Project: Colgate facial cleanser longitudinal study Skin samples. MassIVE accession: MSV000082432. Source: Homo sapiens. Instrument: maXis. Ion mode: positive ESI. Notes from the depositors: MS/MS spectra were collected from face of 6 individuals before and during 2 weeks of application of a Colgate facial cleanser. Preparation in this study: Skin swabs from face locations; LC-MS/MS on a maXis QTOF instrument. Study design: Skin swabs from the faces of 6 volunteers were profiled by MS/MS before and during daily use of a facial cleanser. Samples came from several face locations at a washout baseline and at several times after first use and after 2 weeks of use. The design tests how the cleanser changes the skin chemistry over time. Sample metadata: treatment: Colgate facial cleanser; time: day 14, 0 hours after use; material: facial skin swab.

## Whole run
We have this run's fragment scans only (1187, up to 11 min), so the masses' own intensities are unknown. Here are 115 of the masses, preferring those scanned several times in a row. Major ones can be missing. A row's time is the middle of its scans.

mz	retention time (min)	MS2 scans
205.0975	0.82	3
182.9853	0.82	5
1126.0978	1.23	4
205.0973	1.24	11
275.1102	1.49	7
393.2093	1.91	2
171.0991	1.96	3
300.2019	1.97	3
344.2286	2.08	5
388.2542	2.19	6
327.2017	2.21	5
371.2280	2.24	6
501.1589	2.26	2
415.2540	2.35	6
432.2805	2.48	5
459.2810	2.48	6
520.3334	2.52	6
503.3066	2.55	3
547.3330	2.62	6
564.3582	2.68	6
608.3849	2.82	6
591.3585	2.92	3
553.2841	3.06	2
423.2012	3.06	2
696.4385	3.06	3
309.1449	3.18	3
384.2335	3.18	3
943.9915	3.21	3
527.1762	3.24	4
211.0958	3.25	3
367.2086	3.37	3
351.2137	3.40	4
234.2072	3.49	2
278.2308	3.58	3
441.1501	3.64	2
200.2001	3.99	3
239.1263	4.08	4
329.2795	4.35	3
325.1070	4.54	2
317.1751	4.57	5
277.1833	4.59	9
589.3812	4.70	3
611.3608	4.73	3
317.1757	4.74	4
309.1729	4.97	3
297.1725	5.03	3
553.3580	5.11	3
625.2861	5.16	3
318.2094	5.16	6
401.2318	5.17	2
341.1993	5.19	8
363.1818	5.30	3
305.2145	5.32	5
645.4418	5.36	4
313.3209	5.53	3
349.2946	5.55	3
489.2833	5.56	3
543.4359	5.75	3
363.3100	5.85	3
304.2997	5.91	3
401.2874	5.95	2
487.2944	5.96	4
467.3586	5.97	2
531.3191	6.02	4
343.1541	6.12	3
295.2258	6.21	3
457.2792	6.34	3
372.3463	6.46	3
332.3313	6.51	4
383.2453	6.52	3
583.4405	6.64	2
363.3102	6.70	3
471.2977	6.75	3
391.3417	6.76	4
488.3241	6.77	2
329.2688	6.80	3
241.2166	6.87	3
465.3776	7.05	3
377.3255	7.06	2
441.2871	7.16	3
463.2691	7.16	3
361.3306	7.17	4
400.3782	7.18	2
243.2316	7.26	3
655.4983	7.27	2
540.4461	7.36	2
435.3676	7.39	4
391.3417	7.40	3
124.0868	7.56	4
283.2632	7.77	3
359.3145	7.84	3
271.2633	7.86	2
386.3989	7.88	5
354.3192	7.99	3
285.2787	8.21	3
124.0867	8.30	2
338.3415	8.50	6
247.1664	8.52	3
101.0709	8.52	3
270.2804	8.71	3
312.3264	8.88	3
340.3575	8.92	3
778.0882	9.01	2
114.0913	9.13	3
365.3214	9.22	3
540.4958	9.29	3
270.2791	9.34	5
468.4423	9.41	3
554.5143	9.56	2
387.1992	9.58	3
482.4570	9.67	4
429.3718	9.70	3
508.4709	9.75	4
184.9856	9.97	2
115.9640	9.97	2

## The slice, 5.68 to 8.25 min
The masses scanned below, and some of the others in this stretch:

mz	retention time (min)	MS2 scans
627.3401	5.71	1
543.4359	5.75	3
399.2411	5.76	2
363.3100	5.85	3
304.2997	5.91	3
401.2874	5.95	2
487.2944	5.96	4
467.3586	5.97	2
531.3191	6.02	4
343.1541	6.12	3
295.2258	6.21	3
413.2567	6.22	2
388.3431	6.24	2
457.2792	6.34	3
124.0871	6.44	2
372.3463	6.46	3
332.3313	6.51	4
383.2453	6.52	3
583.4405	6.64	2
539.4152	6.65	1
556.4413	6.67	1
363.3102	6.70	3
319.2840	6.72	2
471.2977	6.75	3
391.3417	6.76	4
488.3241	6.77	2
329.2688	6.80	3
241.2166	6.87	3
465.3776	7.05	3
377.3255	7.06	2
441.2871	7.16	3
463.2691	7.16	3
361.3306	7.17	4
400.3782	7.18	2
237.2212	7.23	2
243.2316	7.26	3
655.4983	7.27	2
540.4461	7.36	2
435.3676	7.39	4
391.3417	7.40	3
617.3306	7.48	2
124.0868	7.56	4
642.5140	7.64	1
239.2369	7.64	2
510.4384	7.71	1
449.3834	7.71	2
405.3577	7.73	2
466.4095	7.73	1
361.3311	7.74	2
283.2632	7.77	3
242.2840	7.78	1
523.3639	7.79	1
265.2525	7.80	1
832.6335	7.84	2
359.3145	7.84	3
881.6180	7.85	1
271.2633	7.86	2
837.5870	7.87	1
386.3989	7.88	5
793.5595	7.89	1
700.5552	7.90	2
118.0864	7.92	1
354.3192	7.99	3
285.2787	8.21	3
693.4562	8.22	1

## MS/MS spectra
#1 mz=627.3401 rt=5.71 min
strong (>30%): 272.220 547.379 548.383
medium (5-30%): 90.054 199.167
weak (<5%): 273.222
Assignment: C27H56NaO12S+; most likely C27H56O12S as [M+Na]+. No structure assigned. (p = 0.89). Class: Organic sulfuric acids and derivatives. Another ion of the same compound would help confirm this.
Assigned peaks: m/z 547.379 C27H56NaO9+ loss of SO3

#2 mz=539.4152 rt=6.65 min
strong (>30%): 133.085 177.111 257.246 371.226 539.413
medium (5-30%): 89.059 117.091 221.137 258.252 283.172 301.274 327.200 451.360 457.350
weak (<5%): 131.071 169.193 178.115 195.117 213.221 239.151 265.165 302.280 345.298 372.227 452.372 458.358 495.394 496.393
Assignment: C28H59O9+; most likely C28H58O9 as [M+H]+. No structure assigned. (p = 0.96).
Assigned peaks: m/z 89.059 C4H9O2+ | m/z 117.091 C6H13O2+ | m/z 131.071 C6H11O3+ | m/z 133.085 C6H13O3+ | m/z 177.111 C8H17O4+ | m/z 195.117 C15H15+ | m/z 213.221 C14H29O+ | m/z 221.137 C10H21O5+ | m/z 257.246 C16H33O2+ | m/z 265.165 C12H25O6+ | m/z 301.274 C18H37O3+ | m/z 327.200 C14H31O8+ | m/z 345.298 C20H41O4+ loss of C8H18O5 | m/z 371.226 C16H35O9+ loss of C12H24 | m/z 451.360 C24H51O7+ loss of C4H8O2 | m/z 457.350 C26H49O6+ | m/z 539.413 C28H59O9+ precursor
Possible structures for C28H58O9 [M+H]+ (probability): 0.50 Octaethylene glycol monododecyl ether, CCCCCCCCCCCCOCCOCCOCCOCCOCCOCCOCCOCCO | 0.50 something else

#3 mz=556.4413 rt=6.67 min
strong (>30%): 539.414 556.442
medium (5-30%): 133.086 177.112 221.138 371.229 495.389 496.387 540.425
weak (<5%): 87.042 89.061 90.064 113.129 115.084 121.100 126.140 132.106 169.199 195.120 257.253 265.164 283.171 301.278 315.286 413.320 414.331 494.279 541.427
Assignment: Comes out with scan 2, and together they fit one molecule, C28H58O9, as [M+H]+ there and [M+NH4]+ here. [M+NH4]+ of C28H58O9; a weak lead is Octaethylene glycol monododecyl ether, CCCCCCCCCCCCOCCOCCOCCOCCOCCOCCOCCOCCO or something close to it. (p = 0.59).
Assigned peaks: m/z 89.061 C4H9O2+ | m/z 133.086 C6H13O3+ | m/z 177.112 C8H17O4+ | m/z 221.138 C10H21O5+ | m/z 265.164 C12H25O6+ | m/z 371.229 C16H35O9+ loss of C12H27N | m/z 495.389 C26H55O8+ loss of C2H7NO | m/z 496.387 C25H54NO8+ loss of C3H8O | m/z 539.414 C28H59O9+ loss of NH3 | m/z 556.442 C28H62NO9+ precursor

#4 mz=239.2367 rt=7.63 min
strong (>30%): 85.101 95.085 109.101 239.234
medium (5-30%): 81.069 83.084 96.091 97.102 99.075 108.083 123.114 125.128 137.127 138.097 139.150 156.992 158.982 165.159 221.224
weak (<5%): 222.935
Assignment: Ranked ion formulas (unconfirmed): C16H31O+, score 0.93. Under C16H31O+: fragments: 109.101 C8H13+, 97.102 C7H13+, 95.085 C7H11+, 85.101 C6H13+, 83.084 C6H11+, 81.069 C6H9+. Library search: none.

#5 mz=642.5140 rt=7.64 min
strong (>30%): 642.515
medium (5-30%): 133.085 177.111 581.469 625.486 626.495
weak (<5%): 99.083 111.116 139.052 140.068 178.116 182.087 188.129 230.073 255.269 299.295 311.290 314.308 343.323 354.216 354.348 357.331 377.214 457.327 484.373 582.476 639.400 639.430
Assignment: Composition C33H72NO10+; not identified further. This scan alone may not settle the call.

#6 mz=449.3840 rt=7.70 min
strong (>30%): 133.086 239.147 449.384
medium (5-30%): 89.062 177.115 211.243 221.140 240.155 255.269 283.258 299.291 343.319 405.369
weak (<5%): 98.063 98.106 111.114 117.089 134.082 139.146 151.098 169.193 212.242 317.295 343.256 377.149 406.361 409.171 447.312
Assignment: C25H53O6+; most likely C25H52O6 as [M+H]+. No structure assigned. This scan alone may not settle the call. (p = 0.87).
Assigned peaks: m/z 211.243 C15H31+ | m/z 239.147 C10H23O6+ | m/z 255.269 C17H35O+ loss of C8H18O5 | m/z 343.319 C21H43O3+ loss of C4H10O3 | m/z 449.384 C25H53O6+ precursor
Possible structures for C25H52O6 [M+H]+ (probability): 0.35 CCCCCCCCCCCCCCCOCCOCCOCCOCCOCCO | 0.05 CCCCCCCCOCCOCCOCCOCCOCCOCCCCCCC | 0.05 CCCCCCCCCCOCCOCCOCCOCCOCCOCCCCC | 0.55 something else

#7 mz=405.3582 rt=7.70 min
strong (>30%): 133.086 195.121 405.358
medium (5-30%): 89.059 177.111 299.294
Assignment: [M+H]+ of C23H48O5; a weak lead is 2-[2-[2-(2-pentadecoxyethoxy)ethoxy]ethoxy]ethanol, CCCCCCCCCCCCCCCOCCOCCOCCOCCO or something close to it. (p = 0.64). Class: Organooxygen compounds.
Assigned peaks: m/z 195.121 C8H19O5+ | m/z 299.294 C19H39O2+ loss of C4H10O3 | m/z 405.358 C23H49O5+ precursor

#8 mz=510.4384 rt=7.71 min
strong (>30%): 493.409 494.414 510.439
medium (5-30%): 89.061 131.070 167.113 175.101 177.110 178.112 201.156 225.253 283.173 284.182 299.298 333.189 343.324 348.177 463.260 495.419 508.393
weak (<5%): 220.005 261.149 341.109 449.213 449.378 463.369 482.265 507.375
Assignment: Best ion formula, uncertain: C27H60NO7+. Another ion of the same compound would help confirm this. (p = 0.53).
Assigned peaks: m/z 131.070 C6H11O3+ | m/z 283.173 C12H27O7+ | m/z 493.409 C27H57O7+ loss of NH3 | m/z 510.439 C27H60NO7+ precursor

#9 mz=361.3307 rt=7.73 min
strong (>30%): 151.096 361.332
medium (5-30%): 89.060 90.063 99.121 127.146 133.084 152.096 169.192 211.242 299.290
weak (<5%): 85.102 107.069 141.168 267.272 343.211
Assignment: [M+H]+ of C21H44O4; a weak lead is 2-[2-(2-pentadecoxyethoxy)ethoxy]ethanol, CCCCCCCCCCCCCCCOCCOCCOCCO or something close to it. This scan alone may not settle the call. (p = 0.62).
Assigned peaks: m/z 85.102 C6H13+ | m/z 107.069 C4H11O3+ | m/z 151.096 C6H15O4+ | m/z 211.242 C15H31+ loss of C6H14O4 | m/z 361.332 C21H45O4+ precursor

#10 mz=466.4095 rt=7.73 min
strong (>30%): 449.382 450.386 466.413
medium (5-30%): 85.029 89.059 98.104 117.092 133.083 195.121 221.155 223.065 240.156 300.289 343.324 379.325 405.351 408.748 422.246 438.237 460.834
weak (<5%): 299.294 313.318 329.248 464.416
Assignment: Appears at about the same time as scan 6, and together they fit one molecule, C25H52O6, as [M+H]+ there and [M+NH4]+ here. That would make the ion C25H56NO6+.
Assigned peaks: m/z 85.029 C4H5O2+ | m/z 117.092 C6H13O2+ | m/z 195.121 C8H19O5+ | m/z 221.155 C14H21O2+ | m/z 449.382 C25H53O6+ loss of NH3 | m/z 466.413 C25H56NO6+ precursor

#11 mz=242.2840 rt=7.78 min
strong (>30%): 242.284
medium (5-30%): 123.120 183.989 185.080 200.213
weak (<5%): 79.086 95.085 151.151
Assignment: Best ion formula, uncertain: C16H36N+.

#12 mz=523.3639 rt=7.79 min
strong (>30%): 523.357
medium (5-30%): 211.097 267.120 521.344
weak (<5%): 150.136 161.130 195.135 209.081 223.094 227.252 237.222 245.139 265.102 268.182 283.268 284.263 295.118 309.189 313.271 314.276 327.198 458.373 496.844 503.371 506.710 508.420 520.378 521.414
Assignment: Best ion formula, uncertain: C28H52NaO7+. This scan alone may not settle the call.

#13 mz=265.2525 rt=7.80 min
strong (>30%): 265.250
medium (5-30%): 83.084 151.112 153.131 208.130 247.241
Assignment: C18H33O+; most likely C18H32O as [M+H]+. No structure assigned. (p = 0.74).
Assigned peaks: m/z 83.084 C6H11+ loss of C12H22O | m/z 151.112 C10H15O+ loss of C8H18 | m/z 247.241 C18H31+ loss of H2O | m/z 265.250 C18H33O+ precursor
Possible structures for C18H32O [M+H]+ (probability): 0.19 CC(C)CCCC(C)C1CC=C2C(O)CCCC21C | 0.05 1,4,7-tri(propan-2-yl)-10-oxabicyclo[5.2.1]dec-3-ene, CC(C)C1=CCC2(C(C)C)CCC(C(C)C)(CC1)O2 | 0.04 C=CC(C)CC(C)CCC1OC(CCCC)CC1=C | 0.72 something else

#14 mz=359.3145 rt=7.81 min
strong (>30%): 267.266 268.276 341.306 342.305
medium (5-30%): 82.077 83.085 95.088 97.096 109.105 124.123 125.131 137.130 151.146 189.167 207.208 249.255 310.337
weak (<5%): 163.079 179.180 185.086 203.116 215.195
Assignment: Composition C21H43O4+; not identified further. This scan alone may not settle the call. Much of the strong signal is not assigned to this ion.

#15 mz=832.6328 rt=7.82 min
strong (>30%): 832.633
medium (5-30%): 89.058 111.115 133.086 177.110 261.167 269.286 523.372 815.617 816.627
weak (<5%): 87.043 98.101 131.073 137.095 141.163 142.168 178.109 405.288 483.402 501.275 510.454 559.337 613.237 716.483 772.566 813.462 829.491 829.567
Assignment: Best ion formula, uncertain: C42H90NO14+. This scan alone may not settle the call.

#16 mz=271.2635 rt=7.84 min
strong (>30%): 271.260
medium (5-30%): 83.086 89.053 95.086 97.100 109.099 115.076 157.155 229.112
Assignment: C17H35O2+; most likely C17H34O2 as [M+H]+. No structure assigned. (p = 0.85).
Assigned peaks: m/z 83.086 C6H11+ loss of C11H24O2 | m/z 95.086 C7H11+ | m/z 97.100 C7H13+ loss of C10H22O2 | m/z 115.076 C6H11O2+ loss of C11H24 | m/z 271.260 C17H35O2+ precursor
Possible structures for C17H34O2 [M+H]+ (probability): 0.34 Methyl hexadecanoate, CCCCCCCCCCCCCCCC(=O)OC | 0.66 something else

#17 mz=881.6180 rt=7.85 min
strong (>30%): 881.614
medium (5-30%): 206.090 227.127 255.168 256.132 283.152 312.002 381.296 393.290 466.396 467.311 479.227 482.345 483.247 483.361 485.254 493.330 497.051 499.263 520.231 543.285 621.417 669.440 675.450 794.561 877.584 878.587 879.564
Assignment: Best ion formula, uncertain: C44H90NaO15+. Another ion of the same compound would help confirm this.

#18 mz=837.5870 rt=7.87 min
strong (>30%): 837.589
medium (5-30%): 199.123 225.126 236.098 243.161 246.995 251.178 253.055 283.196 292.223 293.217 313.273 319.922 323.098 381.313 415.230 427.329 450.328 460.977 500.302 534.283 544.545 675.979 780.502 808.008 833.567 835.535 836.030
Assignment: Best ion formula, uncertain: C42H86NaO14+. Another ion of the same compound would help confirm this.

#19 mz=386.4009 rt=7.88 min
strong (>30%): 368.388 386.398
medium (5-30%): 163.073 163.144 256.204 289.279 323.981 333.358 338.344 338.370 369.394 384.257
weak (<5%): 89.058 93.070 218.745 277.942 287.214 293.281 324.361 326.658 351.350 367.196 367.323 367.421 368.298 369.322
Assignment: Best ion formula, uncertain: C24H52NO2+. This scan alone may not settle the call.

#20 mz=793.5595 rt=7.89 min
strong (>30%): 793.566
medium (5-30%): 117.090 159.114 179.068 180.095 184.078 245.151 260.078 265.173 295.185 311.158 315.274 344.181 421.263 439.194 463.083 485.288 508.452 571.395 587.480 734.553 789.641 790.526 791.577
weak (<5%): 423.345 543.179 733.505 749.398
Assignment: Best ion formula, uncertain: C40H82NaO13+. Another ion of the same compound would help confirm this.

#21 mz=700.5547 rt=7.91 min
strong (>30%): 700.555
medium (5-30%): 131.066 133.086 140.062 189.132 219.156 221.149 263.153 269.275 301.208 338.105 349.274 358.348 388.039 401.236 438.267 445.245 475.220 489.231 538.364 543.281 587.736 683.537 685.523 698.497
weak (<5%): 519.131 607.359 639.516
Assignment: Best ion formula, uncertain: C36H78NO11+. This scan alone may not settle the call.

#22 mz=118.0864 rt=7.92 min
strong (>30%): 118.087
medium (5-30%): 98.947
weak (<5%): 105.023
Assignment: Best ion formula, uncertain: C5H12NO2+. This scan alone may not settle the call.

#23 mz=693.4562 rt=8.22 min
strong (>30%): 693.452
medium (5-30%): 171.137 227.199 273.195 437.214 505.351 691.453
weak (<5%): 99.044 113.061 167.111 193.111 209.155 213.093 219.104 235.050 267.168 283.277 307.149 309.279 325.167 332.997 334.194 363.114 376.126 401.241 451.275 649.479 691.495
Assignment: Composition C37H66NaO10+; not identified further. This scan alone may not settle the call.

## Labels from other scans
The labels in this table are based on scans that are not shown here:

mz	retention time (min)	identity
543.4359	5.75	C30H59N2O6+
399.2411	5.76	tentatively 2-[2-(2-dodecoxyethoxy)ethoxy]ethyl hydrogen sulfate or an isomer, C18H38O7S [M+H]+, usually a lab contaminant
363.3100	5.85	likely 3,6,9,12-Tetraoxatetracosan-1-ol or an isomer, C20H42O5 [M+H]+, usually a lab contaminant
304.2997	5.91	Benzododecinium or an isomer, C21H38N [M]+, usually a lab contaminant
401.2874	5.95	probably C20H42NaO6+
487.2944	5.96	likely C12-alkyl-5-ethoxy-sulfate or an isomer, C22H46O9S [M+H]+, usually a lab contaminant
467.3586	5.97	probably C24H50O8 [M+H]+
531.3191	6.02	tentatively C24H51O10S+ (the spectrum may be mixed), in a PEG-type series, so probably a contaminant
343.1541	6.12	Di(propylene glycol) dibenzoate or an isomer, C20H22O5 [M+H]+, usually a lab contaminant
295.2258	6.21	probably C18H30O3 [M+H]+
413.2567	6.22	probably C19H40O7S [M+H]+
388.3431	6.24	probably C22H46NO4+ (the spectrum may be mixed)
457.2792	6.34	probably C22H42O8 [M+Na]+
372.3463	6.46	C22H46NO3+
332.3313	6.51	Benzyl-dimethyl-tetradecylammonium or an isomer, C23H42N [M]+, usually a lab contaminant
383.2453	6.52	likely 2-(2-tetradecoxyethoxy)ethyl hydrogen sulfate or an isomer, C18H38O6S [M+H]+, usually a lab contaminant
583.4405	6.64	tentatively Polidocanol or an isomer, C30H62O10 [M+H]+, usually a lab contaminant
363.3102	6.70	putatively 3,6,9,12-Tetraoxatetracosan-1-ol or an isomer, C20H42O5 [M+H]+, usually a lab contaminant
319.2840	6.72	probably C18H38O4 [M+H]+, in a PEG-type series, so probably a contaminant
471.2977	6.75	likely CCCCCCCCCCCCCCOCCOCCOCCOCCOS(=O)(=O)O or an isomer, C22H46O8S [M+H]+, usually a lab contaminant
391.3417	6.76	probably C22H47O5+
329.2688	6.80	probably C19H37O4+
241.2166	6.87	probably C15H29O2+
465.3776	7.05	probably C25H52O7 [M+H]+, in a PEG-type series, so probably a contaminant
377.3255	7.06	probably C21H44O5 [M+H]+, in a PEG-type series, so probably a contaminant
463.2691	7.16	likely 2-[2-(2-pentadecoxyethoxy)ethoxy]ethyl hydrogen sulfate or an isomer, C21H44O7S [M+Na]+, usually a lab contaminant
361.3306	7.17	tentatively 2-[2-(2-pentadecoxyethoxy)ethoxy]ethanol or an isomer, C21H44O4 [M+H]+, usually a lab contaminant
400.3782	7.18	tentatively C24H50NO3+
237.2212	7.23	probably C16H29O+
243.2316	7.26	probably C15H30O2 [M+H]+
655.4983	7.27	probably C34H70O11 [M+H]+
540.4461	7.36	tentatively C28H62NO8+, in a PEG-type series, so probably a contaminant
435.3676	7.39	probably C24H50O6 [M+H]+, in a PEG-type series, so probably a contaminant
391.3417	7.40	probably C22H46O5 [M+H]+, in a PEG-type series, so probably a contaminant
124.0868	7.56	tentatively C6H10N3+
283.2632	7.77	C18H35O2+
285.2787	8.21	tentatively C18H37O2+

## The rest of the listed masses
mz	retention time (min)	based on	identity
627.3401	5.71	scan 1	probably C27H56O12S [M+Na]+
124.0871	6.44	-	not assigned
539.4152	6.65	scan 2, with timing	probably [M+H]+ of the molecule that gives 556.4413 (tentatively Octaethylene glycol monododecyl ether or an isomer), usually a lab contaminant
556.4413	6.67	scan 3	tentatively Octaethylene glycol monododecyl ether or an isomer, C28H58O9 [M+NH4]+, usually a lab contaminant
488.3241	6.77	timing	probably [M+NH4]+ of the molecule that gives 471.2977 (likely CCCCCCCCCCCCCCOCCOCCOCCOCCOS(=O)(=O)O or an isomer), usually a lab contaminant
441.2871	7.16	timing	probably [M+H]+ of the molecule that gives 463.2691 (C21H44O7S), usually a lab contaminant
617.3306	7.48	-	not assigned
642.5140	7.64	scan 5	probably C33H72NO10+
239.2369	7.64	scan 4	not assigned
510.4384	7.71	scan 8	tentatively C27H60NO7+
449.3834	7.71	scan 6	probably C25H52O6 [M+H]+, in a PEG-type series, so probably a contaminant
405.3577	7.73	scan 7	tentatively 2-[2-[2-(2-pentadecoxyethoxy)ethoxy]ethoxy]ethanol or an isomer, C23H48O5 [M+H]+, usually a lab contaminant
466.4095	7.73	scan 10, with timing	probably [M+NH4]+ of the molecule that gives 449.3834 (C25H52O6), in a PEG-type series, so probably a contaminant
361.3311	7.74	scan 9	tentatively 2-[2-(2-pentadecoxyethoxy)ethoxy]ethanol or an isomer, C21H44O4 [M+H]+, usually a lab contaminant
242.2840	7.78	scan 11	tentatively C16H36N+
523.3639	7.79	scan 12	tentatively C28H52NaO7+
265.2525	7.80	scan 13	probably C18H32O [M+H]+
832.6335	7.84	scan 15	tentatively C42H90NO14+
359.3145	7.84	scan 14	probably C21H43O4+ (the spectrum may be mixed)
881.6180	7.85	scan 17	tentatively C44H90NaO15+
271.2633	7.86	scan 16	probably C17H34O2 [M+H]+
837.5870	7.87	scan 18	tentatively C42H86NaO14+
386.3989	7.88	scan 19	tentatively C24H52NO2+
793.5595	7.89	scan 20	tentatively C40H82NaO13+
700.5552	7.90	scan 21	tentatively C36H78NO11+
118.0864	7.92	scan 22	tentatively C5H12NO2+
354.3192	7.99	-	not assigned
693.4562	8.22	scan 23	probably C37H66NaO10+

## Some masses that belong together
- At 6.67 min, 2 masses probably come from one molecule, tentatively Octaethylene glycol monododecyl ether or an isomer (C28H58O9), usually a lab contaminant: 556.4413 [M+NH4]+ and 539.4152 [M+H]+.
- At 6.75 min, 2 masses probably come from one molecule, likely CCCCCCCCCCCCCCOCCOCCOCCOCCOS(=O)(=O)O or an isomer (C22H46O8S), usually a lab contaminant: 471.2977 [M+H]+ and 488.3241 [M+NH4]+.
- At 7.16 min, 2 masses probably come from one molecule, likely 2-[2-(2-pentadecoxyethoxy)ethoxy]ethyl hydrogen sulfate or an isomer (C21H44O7S), usually a lab contaminant: 463.2691 [M+Na]+ and 441.2871 [M+H]+.
- At 7.71 min, 2 masses probably come from one molecule, C25H52O6, in a PEG-type series, so probably a contaminant: 449.3834 [M+H]+ and 466.4095 [M+NH4]+.